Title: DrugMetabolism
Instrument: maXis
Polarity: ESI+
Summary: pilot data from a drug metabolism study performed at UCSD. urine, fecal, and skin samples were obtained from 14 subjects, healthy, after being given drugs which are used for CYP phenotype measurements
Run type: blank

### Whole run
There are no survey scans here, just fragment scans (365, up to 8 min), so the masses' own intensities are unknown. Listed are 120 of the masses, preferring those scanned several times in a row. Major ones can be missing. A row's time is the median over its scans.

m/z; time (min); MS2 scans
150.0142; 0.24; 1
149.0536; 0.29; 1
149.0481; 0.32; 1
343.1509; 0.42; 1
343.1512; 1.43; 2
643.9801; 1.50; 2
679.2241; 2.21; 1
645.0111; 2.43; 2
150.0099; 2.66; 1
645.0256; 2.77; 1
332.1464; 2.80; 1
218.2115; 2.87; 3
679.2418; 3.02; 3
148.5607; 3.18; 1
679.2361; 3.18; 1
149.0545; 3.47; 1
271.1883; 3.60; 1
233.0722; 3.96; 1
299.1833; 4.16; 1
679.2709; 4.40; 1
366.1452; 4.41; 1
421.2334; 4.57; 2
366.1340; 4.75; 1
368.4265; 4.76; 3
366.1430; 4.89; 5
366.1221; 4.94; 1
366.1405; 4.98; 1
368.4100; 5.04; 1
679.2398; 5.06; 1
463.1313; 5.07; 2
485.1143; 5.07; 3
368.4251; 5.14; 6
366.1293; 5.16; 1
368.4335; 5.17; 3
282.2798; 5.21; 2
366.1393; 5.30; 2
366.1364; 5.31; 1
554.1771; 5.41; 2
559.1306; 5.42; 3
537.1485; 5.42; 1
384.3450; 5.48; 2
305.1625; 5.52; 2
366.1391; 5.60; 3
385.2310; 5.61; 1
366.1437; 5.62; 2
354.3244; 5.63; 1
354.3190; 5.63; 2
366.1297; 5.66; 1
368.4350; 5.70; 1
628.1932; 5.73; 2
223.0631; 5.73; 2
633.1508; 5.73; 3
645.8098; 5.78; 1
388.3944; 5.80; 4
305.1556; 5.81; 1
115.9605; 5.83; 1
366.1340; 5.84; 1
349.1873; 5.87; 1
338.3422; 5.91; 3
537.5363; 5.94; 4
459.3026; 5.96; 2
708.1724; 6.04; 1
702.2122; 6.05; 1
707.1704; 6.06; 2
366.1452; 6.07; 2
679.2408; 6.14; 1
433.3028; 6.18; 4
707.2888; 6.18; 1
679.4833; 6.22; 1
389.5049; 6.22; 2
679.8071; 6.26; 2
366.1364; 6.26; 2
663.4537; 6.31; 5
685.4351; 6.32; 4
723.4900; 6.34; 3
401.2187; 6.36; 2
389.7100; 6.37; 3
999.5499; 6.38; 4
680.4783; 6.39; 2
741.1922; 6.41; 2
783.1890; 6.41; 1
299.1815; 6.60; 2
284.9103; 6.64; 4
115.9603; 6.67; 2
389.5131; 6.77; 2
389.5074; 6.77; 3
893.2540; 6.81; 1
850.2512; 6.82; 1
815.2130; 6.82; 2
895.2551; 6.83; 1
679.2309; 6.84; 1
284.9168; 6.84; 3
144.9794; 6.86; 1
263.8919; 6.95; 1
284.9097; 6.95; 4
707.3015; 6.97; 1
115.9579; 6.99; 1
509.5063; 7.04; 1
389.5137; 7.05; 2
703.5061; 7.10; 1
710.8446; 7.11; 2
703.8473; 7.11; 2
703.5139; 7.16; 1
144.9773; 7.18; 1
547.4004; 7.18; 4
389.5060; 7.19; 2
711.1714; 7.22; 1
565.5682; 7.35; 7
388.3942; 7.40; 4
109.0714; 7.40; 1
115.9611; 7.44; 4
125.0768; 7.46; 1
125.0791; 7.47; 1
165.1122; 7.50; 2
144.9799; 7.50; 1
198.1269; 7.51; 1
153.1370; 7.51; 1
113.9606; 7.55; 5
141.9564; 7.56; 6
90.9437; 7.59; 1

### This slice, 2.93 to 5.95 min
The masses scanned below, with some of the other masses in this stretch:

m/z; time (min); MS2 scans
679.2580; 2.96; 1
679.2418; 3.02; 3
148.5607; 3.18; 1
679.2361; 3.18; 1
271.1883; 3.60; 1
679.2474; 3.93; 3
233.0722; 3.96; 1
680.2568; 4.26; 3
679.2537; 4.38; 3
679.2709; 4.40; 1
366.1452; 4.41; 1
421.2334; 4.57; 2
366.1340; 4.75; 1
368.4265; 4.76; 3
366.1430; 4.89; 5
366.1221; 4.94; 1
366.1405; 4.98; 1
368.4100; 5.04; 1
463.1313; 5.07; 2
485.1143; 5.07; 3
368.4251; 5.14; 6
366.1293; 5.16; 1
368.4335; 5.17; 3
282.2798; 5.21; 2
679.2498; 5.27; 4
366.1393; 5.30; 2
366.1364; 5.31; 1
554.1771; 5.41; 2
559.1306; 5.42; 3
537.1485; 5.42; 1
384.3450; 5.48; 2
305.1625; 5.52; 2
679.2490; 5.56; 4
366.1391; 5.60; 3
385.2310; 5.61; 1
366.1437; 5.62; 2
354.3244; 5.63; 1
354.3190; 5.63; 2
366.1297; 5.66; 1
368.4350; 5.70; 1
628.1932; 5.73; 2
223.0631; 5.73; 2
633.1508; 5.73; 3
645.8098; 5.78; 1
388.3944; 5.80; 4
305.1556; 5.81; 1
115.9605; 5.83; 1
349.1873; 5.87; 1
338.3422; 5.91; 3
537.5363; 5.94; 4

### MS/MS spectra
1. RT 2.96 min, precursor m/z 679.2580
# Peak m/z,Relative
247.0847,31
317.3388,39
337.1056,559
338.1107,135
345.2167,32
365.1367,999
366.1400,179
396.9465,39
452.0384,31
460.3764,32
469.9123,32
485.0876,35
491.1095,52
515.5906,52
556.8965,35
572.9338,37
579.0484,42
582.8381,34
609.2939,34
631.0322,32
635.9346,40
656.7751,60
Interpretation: Ion formula probably C38H40NaO10+. This ion alone may not settle the call. (p = 0.63).
Peak assignments: 491.1095: C28H20NaO7+

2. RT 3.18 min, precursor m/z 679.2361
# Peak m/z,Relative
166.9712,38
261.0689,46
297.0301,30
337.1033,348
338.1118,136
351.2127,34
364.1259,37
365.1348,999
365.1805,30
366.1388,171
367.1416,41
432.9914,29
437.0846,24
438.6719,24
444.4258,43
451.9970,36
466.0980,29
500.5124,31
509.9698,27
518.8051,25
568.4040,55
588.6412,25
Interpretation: Ion formula probably C34H40NaO13+. This ion alone may not settle the call. (p = 0.62)

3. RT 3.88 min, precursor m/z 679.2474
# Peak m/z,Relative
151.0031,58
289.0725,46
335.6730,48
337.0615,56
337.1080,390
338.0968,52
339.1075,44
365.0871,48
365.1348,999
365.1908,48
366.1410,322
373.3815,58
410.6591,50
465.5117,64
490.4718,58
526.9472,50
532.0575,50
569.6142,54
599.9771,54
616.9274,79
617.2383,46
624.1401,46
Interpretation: Tentative formulas, best first: C29H43O18+ 0.16.

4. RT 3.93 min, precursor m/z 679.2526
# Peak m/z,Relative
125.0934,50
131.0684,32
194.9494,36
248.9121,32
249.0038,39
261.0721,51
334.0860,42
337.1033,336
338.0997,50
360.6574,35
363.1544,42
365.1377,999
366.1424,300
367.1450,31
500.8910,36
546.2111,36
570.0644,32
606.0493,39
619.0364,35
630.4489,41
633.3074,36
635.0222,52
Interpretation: Tentative formulas, best first: C40H39O10+ 0.34.

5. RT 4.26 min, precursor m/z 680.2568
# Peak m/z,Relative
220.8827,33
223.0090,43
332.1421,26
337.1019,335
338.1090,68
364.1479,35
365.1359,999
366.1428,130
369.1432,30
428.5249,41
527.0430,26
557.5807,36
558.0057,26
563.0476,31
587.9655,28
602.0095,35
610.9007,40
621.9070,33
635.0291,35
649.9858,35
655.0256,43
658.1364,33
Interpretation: Tentative formulas, best first: C32H42NO15+ 0.11.

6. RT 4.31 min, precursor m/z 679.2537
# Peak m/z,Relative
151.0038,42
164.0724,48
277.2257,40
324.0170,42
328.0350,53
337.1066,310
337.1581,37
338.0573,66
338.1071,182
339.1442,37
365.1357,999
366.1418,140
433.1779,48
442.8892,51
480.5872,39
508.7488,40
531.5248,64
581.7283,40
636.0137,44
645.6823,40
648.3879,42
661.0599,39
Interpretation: Likely formula C19H20O5 ([2M+Na]+, ion C38H40NaO10+). This ion alone may not settle the call. (p = 0.75)

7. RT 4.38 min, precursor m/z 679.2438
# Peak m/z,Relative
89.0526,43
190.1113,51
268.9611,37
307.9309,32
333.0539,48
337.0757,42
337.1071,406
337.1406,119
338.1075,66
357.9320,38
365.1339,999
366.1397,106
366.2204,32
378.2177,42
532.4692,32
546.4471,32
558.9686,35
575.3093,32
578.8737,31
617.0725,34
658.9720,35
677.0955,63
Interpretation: Likely formula C19H20O5 ([2M+Na]+, ion C38H40NaO10+). This ion alone may not settle the call. (p = 0.78)

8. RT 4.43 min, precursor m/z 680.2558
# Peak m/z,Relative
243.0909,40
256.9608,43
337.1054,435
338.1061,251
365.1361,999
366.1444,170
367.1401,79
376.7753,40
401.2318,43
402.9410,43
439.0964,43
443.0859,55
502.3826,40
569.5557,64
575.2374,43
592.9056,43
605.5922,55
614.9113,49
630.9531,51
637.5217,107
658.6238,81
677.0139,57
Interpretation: Tentative formulas, best first: C32H42NO15+ 0.12.

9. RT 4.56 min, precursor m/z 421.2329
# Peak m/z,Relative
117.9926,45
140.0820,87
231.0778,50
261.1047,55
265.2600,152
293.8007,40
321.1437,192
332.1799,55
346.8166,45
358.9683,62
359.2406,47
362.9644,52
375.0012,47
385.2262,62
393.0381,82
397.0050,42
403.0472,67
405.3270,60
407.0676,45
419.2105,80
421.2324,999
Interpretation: Ion formula C18H39NaO7P+; adduct and structure open. This scan alone may not settle the call.

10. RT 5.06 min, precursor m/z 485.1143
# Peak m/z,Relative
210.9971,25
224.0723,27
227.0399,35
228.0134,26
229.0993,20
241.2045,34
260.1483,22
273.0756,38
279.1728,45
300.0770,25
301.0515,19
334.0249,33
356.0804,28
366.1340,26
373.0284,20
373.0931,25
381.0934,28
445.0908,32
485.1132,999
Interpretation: Ion formula probably C23H21F3N2NaO3S+. This ion alone may not settle the call. (p = 0.89).
Peak assignments: 334.0249: C17H7F2NNaO3+ | 485.1132: C23H21F3N2NaO3S+ (precursor)

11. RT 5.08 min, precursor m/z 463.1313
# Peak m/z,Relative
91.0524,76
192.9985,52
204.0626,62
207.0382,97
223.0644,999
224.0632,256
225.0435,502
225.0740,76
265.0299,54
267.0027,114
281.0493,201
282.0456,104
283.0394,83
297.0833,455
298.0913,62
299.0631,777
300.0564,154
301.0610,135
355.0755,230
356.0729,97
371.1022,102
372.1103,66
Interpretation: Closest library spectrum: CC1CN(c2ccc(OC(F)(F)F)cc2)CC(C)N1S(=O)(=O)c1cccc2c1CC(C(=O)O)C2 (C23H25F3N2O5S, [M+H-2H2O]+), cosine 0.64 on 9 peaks; too weak to name it.

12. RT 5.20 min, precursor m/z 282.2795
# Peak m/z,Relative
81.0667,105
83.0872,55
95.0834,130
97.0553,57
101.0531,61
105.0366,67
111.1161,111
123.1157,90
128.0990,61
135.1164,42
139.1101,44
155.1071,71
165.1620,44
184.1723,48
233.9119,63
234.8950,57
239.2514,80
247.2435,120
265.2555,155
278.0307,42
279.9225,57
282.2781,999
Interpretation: Ion formula probably C18H36NO+.

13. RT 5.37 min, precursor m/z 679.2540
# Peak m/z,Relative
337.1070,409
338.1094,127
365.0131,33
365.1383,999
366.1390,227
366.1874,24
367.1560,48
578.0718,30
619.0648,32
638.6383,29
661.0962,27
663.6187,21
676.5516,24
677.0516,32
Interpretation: Tentative formulas, best first: C33H43O15+ 0.15.

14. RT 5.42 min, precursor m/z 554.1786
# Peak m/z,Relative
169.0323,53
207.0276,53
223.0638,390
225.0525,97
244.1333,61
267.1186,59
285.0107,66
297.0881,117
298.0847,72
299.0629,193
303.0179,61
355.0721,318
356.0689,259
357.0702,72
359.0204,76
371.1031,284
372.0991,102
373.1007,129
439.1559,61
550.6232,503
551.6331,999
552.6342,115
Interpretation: Likely siloxane background ion. (p = 0.95)

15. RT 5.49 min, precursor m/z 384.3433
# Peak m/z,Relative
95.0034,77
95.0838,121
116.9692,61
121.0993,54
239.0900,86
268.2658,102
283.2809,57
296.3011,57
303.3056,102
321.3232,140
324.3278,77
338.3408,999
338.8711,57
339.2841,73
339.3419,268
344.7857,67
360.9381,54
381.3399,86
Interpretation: Tentative formulas, best first: C23H46NO3+ 0.46.

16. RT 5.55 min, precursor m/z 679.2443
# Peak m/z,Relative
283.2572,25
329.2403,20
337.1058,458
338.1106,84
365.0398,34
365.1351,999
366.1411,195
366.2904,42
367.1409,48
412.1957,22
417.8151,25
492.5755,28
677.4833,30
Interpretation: Tentative formulas, best first: C29H43O18+ 0.43.

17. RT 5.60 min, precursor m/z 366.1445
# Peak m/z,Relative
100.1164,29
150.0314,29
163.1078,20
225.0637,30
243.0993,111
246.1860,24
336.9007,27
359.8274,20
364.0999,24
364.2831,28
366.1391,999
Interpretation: Tentative formulas, best first: C20H20N3O4+ 0.17.

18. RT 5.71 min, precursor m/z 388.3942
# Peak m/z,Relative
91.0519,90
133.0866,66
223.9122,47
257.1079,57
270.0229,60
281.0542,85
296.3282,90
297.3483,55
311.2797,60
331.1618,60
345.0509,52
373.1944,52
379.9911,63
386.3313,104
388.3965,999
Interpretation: Ion formula probably C27H50N+.

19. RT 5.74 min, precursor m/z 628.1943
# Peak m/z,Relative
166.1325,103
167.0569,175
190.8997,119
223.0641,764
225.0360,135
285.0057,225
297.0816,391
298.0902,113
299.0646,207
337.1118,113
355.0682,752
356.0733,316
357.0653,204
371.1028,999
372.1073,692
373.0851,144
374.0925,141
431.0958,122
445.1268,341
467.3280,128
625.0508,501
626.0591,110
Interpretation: Likely siloxane background ion. This scan alone may not settle the call. (p = 0.93)

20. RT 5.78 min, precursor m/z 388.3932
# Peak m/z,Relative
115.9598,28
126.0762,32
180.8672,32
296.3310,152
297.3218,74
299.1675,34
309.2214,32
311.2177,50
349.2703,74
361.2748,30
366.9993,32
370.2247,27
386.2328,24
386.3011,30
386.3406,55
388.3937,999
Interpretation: [M]+ of C27H50N; a weak lead is N-Benzyldimethylstearyl ammonium, CCCCCCCCCCCCCCCCCC[N+](C)(C)Cc1ccccc1 or something close to it.

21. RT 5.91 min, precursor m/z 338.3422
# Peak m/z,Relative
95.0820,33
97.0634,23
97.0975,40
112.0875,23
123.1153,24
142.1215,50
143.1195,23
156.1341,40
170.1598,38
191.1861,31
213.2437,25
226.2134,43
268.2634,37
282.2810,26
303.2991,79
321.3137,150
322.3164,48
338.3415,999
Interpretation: A weak lead: FA 22:1 amide, C22H43NO, [M+H]+. (p = 0.60).
Peak assignments: 97.0634: C6H9O+ | 123.1153: C9H15+ | 142.1215: C8H16NO+ | 226.2134: C14H28NO+ | 268.2634: C17H34NO+ | 321.3137: C22H41O+ | 338.3415: C22H44NO+ (precursor)

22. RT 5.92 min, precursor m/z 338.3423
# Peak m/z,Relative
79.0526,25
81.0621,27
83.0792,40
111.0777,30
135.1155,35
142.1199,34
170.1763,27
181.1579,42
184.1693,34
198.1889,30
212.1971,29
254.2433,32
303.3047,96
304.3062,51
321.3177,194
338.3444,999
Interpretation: Ion formula C22H44NO+; adduct and structure open.

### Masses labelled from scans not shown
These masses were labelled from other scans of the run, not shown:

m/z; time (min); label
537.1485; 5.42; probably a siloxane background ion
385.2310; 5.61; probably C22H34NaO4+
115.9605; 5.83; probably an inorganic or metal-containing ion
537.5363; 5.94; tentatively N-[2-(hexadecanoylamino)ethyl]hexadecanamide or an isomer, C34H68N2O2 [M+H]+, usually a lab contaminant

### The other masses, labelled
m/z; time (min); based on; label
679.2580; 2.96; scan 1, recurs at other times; tentatively C38H40NaO10+ (perhaps background, or a peak's tail)
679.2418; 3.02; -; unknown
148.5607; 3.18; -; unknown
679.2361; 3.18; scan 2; tentatively C34H40NaO13+
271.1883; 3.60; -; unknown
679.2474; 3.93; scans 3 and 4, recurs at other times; unknown (perhaps background, or a peak's tail)
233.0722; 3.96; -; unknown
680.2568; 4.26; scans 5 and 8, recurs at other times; unknown (perhaps background, or a peak's tail)
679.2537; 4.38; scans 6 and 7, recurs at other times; probably C19H20O5 [2M+Na]+ (perhaps background, or a peak's tail)
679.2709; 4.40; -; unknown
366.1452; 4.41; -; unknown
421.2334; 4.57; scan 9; probably C18H39NaO7P+
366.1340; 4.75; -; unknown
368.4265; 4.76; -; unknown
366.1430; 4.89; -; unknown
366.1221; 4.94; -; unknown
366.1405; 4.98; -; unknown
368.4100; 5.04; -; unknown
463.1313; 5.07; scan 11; unknown
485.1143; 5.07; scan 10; tentatively C23H21F3N2NaO3S+
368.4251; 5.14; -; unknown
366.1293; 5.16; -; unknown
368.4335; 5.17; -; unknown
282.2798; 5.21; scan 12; tentatively C18H36NO+
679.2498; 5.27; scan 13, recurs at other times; unknown (perhaps background, or a peak's tail)
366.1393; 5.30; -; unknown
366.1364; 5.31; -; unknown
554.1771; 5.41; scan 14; probably a siloxane background ion
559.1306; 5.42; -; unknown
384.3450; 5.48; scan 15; unknown
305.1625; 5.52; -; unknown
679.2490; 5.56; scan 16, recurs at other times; unknown (perhaps background, or a peak's tail)
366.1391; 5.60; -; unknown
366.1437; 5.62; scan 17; unknown
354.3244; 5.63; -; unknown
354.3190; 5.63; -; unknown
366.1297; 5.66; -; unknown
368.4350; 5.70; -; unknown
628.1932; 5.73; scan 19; probably a siloxane background ion
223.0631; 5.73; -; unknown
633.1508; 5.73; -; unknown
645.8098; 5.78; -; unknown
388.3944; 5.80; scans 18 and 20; tentatively N-Benzyldimethylstearyl ammonium or an isomer, C27H50N [M]+, usually a lab contaminant
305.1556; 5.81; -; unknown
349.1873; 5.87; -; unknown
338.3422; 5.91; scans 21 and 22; tentatively FA 22:1 amide, C22H43NO [M+H]+, usually a lab contaminant